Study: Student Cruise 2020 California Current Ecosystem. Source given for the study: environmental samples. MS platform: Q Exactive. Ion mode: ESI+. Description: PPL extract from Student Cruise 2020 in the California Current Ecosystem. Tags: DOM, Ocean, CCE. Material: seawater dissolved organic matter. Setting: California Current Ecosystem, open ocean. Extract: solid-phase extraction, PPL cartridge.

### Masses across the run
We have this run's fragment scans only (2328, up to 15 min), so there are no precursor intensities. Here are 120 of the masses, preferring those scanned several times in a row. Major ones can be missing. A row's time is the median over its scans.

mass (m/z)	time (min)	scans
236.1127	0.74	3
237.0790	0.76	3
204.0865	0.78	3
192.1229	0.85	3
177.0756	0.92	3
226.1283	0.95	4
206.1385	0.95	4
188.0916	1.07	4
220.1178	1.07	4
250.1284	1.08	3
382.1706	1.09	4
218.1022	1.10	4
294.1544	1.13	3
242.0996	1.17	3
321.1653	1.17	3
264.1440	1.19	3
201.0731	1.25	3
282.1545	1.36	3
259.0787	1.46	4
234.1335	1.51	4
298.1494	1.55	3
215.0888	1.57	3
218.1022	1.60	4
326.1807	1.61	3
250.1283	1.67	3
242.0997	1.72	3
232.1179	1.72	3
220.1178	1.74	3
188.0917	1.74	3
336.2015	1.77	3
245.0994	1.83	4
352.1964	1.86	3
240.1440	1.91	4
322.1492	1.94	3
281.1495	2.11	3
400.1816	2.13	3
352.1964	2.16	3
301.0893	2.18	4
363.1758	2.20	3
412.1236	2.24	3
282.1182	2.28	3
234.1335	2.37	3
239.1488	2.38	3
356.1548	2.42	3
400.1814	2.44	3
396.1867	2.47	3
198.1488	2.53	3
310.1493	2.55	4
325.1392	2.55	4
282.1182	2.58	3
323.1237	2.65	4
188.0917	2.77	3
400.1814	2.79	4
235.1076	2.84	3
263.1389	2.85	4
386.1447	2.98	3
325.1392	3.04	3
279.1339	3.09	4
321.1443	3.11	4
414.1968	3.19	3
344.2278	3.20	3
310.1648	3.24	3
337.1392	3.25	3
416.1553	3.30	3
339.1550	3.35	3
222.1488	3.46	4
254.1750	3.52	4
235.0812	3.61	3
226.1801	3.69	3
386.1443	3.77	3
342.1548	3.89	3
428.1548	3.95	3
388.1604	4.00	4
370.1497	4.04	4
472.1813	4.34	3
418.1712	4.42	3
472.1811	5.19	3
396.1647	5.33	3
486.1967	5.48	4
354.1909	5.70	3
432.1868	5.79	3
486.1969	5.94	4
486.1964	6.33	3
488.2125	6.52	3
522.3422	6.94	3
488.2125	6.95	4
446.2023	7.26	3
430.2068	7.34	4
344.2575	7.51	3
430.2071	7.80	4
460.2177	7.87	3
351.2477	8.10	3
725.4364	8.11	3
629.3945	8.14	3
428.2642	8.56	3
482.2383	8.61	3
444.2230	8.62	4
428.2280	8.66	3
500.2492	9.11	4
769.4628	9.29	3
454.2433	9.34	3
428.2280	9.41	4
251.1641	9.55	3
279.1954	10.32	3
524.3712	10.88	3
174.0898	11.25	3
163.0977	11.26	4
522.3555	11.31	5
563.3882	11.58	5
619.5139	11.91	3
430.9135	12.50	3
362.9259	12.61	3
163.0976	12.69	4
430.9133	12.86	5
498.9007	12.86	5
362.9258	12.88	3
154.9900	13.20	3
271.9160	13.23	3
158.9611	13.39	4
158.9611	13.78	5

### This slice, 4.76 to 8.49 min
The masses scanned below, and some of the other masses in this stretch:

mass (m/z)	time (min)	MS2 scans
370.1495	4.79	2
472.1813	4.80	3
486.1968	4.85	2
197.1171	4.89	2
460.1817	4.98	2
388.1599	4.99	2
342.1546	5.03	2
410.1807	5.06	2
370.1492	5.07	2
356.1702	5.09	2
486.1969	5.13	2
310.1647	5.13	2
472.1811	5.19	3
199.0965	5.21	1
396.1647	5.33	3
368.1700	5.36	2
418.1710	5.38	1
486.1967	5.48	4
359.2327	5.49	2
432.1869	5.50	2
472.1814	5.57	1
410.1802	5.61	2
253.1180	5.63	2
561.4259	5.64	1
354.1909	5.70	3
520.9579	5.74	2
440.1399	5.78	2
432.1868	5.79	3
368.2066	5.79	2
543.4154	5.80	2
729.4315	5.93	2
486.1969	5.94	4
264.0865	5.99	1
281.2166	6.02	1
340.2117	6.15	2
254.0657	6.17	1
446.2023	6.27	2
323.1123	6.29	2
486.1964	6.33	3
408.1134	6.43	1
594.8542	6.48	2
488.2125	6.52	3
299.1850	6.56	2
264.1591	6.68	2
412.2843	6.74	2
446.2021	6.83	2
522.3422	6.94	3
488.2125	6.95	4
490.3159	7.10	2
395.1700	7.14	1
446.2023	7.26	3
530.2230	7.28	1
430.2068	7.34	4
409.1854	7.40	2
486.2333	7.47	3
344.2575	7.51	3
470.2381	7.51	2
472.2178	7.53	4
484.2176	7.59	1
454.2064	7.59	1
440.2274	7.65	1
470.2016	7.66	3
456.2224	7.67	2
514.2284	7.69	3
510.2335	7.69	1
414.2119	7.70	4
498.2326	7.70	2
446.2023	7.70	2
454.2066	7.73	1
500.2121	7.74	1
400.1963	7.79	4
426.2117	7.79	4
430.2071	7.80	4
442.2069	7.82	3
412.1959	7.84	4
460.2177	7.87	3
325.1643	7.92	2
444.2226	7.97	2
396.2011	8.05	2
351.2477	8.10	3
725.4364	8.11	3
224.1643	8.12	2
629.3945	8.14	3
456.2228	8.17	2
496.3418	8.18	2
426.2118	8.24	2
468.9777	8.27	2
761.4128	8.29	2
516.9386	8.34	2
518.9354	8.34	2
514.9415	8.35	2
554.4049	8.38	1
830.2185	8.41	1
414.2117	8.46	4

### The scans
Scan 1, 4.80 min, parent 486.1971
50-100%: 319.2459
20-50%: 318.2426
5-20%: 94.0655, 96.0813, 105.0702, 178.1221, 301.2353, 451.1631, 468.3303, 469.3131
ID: Ion C22H32NO11+, likely [M+NH4]+ of C22H28O11; structure open.

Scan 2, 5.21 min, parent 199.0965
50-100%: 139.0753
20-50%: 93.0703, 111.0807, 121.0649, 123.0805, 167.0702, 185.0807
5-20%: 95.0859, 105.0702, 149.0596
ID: Ion C10H15O4+, likely [M+H]+ of C10H14O4; structure open.
Peaks:
  185.0807 C9H13O4+ (CH2 lost)
  167.0702 C9H11O3+ (CH4O lost)
  149.0596 C9H9O2+
  139.0753 C8H11O2+ (C2H4O2 lost)
  123.0805 C8H11O+ (C2H4O3 lost)
  121.0649 C8H9O+ (C2H6O3 lost)
  111.0807 C7H11O+ (C3H4O3 lost)
  105.0702 C8H9+ (C2H6O4 lost)
  95.0859 C7H11+
  93.0703 C7H9+

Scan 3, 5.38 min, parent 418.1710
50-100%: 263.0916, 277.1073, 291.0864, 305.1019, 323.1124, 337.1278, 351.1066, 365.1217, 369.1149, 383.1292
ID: Ion C18H28NO10+, likely [M+NH4]+ of C18H24O10; structure open.
Peaks:
  305.1019 C16H17O6+
  291.0864 C15H15O6+
  277.1073 C15H17O5+

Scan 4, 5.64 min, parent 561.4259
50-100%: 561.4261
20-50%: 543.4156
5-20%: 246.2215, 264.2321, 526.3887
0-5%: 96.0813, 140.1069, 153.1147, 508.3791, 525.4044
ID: The ion is C33H57N2O5+.
Peaks:
  561.4261 C33H57N2O5+ precursor
  543.4156 C33H55N2O4+ (H2O lost)
  508.3791 C33H50NO3+ (2 H2O + NH3 lost)
  264.2321 C17H30NO+
  246.2215 C17H28N+
  140.1069 C8H14NO+
  96.0813 C6H10N+

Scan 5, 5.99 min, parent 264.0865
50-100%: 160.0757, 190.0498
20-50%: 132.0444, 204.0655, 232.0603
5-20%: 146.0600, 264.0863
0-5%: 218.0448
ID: The ion is C13H14NO5+.
Peaks:
  264.0863 C13H14NO5+ precursor
  232.0603 C12H10NO4+ (CH4O lost)
  218.0448 C11H8NO4+ (C2H6O lost)
  204.0655 C11H10NO3+ (C2H4O2 lost)
  190.0498 C10H8NO3+ (C3H6O2 lost)
  160.0757 C10H10NO+
  146.0600 C9H8NO+
  132.0444 C8H6NO+

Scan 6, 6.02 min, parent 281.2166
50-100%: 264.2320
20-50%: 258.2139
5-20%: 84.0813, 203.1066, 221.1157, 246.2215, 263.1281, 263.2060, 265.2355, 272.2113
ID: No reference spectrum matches. Formula: undetermined.

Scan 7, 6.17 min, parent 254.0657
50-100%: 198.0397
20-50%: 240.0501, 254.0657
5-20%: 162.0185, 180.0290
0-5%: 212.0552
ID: Ion C11H12NO6+, likely [M+H]+ of C11H11NO6; structure open. Likely class: Pyridines and derivatives.
Ranked candidates for C11H11NO6 [M+H]+:
  trimethyl pyridine-2,4,6-tricarboxylate, COC(=O)c1cc(C(=O)OC)nc(C(=O)OC)c1 0.42
  2-[2,6-bis(methoxycarbonyl)-4-pyridinyl]acetic acid, COC(=O)c1cc(CC(=O)O)cc(C(=O)OC)n1 0.04
  dimethyl 4-acetyloxypyridine-2,6-dicarboxylate, COC(=O)c1cc(OC(C)=O)cc(C(=O)OC)n1 0.04
  none of these 0.50
Peaks:
  254.0657 C11H12NO6+ precursor
  240.0501 C10H10NO6+ (CH2 lost)
  212.0552 C9H10NO5+ (C2H2O lost)
  198.0397 C8H8NO5+ (C3H4O lost)
  180.0290 C8H6NO4+ (C3H6O2 lost)

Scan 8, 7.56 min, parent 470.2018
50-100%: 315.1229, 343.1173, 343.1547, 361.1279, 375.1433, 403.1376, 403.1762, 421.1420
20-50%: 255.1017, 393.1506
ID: Ion C22H32NO10+, likely [M+NH4]+ of C22H28O10; structure open.

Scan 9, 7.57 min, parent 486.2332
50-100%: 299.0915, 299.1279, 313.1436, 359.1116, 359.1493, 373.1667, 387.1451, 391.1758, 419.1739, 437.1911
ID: Ion C23H36NO10+, likely [M+NH4]+ of C23H32O10; structure open. Much of the strong signal is not assigned to this ion.

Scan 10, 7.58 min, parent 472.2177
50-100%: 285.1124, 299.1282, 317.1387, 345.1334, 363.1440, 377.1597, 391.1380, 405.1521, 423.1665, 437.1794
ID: Ion C22H34NO10+, likely [M+NH4]+ of C22H30O10; structure open.

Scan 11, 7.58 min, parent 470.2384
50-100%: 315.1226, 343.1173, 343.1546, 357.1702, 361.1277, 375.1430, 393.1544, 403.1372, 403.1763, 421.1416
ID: Ion C23H36NO9+, likely [M+NH4]+ of C23H32O9; structure open. Much of the strong signal is not assigned to this ion.

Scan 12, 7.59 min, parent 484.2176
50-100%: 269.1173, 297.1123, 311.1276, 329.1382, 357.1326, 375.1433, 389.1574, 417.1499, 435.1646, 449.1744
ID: The ion is C23H34NO10+.

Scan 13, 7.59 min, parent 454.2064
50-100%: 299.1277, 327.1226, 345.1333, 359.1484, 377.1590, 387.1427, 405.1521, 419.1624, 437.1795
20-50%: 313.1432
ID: Ion C22H32NO9+, likely [M+NH4]+ of C22H28O9; structure open.

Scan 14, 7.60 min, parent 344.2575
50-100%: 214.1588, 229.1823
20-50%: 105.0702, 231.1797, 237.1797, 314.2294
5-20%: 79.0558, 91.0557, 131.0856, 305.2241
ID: Ion formula probably C22H34NO2+. This scan alone may not settle the call.
Peaks:
  229.1823 C16H23N+•
  214.1588 C15H20N+
  131.0856 C10H11+
  105.0702 C8H9+

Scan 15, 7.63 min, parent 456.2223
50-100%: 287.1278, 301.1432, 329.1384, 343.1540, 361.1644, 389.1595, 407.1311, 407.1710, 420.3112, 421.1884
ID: Ion C22H34NO9+, likely [M+NH4]+ of C22H30O9; structure open.

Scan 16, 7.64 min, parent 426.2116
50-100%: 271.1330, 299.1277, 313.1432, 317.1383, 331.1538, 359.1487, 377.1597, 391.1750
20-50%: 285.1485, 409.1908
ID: Ion C21H32NO8+, likely [M+NH4]+ of C21H28O8; structure open.

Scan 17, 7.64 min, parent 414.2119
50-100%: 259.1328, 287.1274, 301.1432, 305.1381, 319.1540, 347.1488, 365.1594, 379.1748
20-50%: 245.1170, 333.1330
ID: Ion C20H32NO8+, likely [M+NH4]+ of C20H28O8; structure open.

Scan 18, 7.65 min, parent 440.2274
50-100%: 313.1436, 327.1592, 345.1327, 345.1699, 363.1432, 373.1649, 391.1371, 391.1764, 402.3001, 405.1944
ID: The ion is C22H34NO8+.

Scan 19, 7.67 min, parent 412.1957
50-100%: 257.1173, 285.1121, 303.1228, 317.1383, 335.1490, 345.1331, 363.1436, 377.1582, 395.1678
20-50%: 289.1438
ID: Ion C20H30NO8+, likely [M+NH4]+ of C20H26O8; structure open.
Peaks:
  335.1490 C18H23O6+ (C2H7NO2 lost)
  317.1383 C18H21O5+
  303.1228 C17H19O5+
  289.1438 C17H21O4+
  285.1121 C17H17O4+

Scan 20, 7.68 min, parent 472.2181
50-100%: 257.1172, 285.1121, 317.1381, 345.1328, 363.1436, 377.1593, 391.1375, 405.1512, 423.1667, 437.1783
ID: Ion C22H34NO10+, likely [M+NH4]+ of C22H30O10; structure open.

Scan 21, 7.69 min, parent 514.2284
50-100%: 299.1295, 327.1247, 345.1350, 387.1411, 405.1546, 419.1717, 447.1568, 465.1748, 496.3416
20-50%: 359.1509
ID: Ion formula probably C24H36NO11+. This scan alone may not settle the call.

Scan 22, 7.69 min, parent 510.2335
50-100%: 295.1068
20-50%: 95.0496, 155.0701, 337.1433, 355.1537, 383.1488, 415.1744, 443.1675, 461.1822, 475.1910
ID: The ion is C25H36NO10+.
Peaks:
  461.1822 C24H29O9+
  295.1068 C14H17NO6+•
  155.0701 C8H11O3+
  95.0496 C6H7O+

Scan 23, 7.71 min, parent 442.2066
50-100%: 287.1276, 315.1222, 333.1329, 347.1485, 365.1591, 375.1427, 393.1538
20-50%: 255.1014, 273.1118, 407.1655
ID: The ion is C21H32NO9+.

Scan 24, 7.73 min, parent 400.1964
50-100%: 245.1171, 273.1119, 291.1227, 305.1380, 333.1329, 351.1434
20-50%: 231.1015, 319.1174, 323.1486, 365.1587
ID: Ion C19H30NO8+, likely [M+NH4]+ of C19H26O8; structure open.

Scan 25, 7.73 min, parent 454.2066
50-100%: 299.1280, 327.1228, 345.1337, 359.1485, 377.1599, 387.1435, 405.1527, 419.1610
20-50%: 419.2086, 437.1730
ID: Ion C22H32NO9+, likely [M+NH4]+ of C22H28O9; structure open.

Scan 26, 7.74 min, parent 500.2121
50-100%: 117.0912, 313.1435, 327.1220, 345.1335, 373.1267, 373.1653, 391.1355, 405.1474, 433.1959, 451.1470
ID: Ion formula probably C23H34NO11+. This ion alone may not settle the call.

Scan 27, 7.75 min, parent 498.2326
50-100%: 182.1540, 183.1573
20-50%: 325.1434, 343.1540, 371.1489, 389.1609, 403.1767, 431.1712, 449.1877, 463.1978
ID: The ion is C24H36NO10+.

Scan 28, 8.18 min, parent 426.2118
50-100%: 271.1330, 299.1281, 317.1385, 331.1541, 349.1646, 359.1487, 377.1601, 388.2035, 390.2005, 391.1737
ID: Ion C21H32NO8+, likely [M+NH4]+ of C21H28O8; structure open.
Peaks:
  377.1601 C20H25O7+
  349.1646 C19H25O6+ (C2H7NO2 lost)
  331.1541 C19H23O5+
  317.1385 C18H21O5+
  299.1281 C18H19O4+

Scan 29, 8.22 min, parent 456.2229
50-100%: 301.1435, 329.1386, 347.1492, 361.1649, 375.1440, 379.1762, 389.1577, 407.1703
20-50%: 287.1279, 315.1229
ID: Ion C22H34NO9+, likely [M+NH4]+ of C22H30O9; structure open.
Peaks:
  407.1703 C21H27O8+
  379.1762 C20H27O7+ (C2H7NO2 lost)
  375.1440 C20H23O7+
  361.1649 C20H25O6+
  347.1492 C19H23O6+
  329.1386 C19H21O5+

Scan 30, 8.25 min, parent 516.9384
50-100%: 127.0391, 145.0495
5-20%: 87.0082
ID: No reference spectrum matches. Formula: undetermined. By mass alone: 127.0391 C6H7O3+, 87.0082 C3H3O3+.

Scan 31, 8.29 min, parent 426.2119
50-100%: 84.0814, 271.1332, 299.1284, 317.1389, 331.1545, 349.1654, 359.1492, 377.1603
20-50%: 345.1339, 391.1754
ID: The ion is C21H32NO8+.
Peaks:
  391.1754 C21H27O7+ (H2O + NH3 lost)
  377.1603 C20H25O7+
  359.1492 C20H23O6+
  349.1654 C19H25O6+ (C2H7NO2 lost)
  345.1339 C19H21O6+
  331.1545 C19H23O5+
  317.1389 C18H21O5+
  299.1284 C18H19O4+

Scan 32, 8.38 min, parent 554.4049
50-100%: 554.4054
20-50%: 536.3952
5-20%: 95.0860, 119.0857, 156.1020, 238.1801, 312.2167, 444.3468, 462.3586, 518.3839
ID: Ion C31H56NO7+, likely [M+H]+ of C31H55NO7; structure open.
Peaks:
  554.4054 C31H56NO7+ precursor
  536.3952 C31H54NO6+ (H2O lost)
  462.3586 C28H48NO4+ (C3H8O3 lost)
  238.1801 C14H24NO2+
  156.1020 C8H14NO2+
  119.0857 C9H11+
  95.0860 C7H11+

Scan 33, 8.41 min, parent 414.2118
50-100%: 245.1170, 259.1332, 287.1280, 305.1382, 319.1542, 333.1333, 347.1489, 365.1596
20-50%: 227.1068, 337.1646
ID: The ion is C20H32NO8+.
Peaks:
  365.1596 C19H25O7+
  347.1489 C19H23O6+
  337.1646 C18H25O6+ (C2H7NO2 lost)
  333.1333 C18H21O6+
  319.1542 C18H23O5+
  287.1280 C17H19O4+
  227.1068 C15H15O2+

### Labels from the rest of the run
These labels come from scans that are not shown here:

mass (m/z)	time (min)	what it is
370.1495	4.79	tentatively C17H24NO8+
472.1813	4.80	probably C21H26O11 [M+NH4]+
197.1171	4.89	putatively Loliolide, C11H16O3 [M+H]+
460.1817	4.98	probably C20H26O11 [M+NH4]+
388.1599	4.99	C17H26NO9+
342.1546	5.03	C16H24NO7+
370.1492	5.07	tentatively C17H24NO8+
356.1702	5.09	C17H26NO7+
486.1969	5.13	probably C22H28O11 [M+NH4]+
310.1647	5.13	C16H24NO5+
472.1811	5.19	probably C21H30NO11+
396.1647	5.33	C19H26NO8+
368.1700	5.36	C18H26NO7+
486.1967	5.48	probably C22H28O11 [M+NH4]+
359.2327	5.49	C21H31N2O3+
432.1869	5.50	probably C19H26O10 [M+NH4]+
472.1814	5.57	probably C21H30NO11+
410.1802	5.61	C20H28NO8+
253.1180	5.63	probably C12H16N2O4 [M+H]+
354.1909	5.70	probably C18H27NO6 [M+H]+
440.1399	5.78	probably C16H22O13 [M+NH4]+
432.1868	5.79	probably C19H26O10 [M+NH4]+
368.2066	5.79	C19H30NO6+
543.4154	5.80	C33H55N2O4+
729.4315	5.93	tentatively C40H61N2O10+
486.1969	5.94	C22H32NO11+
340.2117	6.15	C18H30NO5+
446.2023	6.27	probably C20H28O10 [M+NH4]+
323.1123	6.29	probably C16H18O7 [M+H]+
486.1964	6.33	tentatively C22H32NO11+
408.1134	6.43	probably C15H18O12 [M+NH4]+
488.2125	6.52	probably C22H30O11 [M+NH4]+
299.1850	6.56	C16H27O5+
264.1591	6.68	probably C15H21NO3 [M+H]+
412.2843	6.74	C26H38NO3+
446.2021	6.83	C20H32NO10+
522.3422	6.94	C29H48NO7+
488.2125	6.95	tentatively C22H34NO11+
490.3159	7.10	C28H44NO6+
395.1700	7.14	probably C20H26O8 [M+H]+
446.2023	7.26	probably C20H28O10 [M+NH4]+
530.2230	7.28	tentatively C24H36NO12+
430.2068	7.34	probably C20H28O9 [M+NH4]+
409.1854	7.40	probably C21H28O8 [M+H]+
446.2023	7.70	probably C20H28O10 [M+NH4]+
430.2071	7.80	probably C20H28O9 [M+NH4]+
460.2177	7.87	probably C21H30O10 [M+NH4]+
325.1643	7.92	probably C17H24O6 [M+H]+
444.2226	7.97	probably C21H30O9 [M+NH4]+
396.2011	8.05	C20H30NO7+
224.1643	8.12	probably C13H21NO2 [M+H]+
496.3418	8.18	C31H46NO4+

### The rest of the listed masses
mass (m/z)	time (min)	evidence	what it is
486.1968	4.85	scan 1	probably C22H28O11 [M+NH4]+
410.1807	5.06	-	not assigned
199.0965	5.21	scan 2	probably C10H14O4 [M+H]+
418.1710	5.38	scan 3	probably C18H24O10 [M+NH4]+
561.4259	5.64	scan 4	C33H57N2O5+
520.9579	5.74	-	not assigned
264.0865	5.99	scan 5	C13H14NO5+
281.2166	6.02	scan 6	not assigned
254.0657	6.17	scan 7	probably C11H11NO6 [M+H]+
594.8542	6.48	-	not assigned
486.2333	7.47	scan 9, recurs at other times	probably C23H32O10 [M+NH4]+ (the spectrum may be mixed) (perhaps background, or a peak's tail)
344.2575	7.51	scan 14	tentatively C22H34NO2+
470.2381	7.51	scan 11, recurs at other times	probably C23H32O9 [M+NH4]+ (the spectrum may be mixed) (perhaps background, or a peak's tail)
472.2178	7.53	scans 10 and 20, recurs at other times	probably C22H30O10 [M+NH4]+ (perhaps background, or a peak's tail)
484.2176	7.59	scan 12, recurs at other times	probably C23H34NO10+ (perhaps background, or a peak's tail)
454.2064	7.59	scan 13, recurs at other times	probably C22H28O9 [M+NH4]+ (perhaps background, or a peak's tail)
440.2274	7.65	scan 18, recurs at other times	probably C22H34NO8+ (perhaps background, or a peak's tail)
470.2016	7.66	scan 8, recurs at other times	probably C22H28O10 [M+NH4]+ (perhaps background, or a peak's tail)
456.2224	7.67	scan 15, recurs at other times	probably C22H30O9 [M+NH4]+ (perhaps background, or a peak's tail)
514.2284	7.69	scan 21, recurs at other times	tentatively C24H36NO11+ (perhaps background, or a peak's tail)
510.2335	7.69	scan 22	C25H36NO10+
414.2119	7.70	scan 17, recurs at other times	probably C20H28O8 [M+NH4]+ (perhaps background, or a peak's tail)
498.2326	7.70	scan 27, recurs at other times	probably C24H36NO10+ (perhaps background, or a peak's tail)
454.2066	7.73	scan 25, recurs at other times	probably C22H28O9 [M+NH4]+ (perhaps background, or a peak's tail)
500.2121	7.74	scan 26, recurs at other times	tentatively C23H34NO11+ (perhaps background, or a peak's tail)
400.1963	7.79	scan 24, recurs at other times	probably C19H26O8 [M+NH4]+ (perhaps background, or a peak's tail)
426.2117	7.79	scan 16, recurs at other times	probably C21H28O8 [M+NH4]+ (perhaps background, or a peak's tail)
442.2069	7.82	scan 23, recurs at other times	probably C21H32NO9+ (perhaps background, or a peak's tail)
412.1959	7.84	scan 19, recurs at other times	probably C20H26O8 [M+NH4]+ (perhaps background, or a peak's tail)
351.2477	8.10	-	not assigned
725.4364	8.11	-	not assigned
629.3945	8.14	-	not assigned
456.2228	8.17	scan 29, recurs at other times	probably C22H30O9 [M+NH4]+ (perhaps background, or a peak's tail)
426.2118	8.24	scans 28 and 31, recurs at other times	probably C21H28O8 [M+NH4]+ (perhaps background, or a peak's tail)
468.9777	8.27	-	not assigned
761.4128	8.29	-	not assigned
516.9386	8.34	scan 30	not assigned
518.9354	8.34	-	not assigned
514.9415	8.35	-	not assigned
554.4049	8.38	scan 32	probably C31H55NO7 [M+H]+
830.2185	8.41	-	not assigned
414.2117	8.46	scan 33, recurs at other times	C20H32NO8+ (perhaps background, or a peak's tail)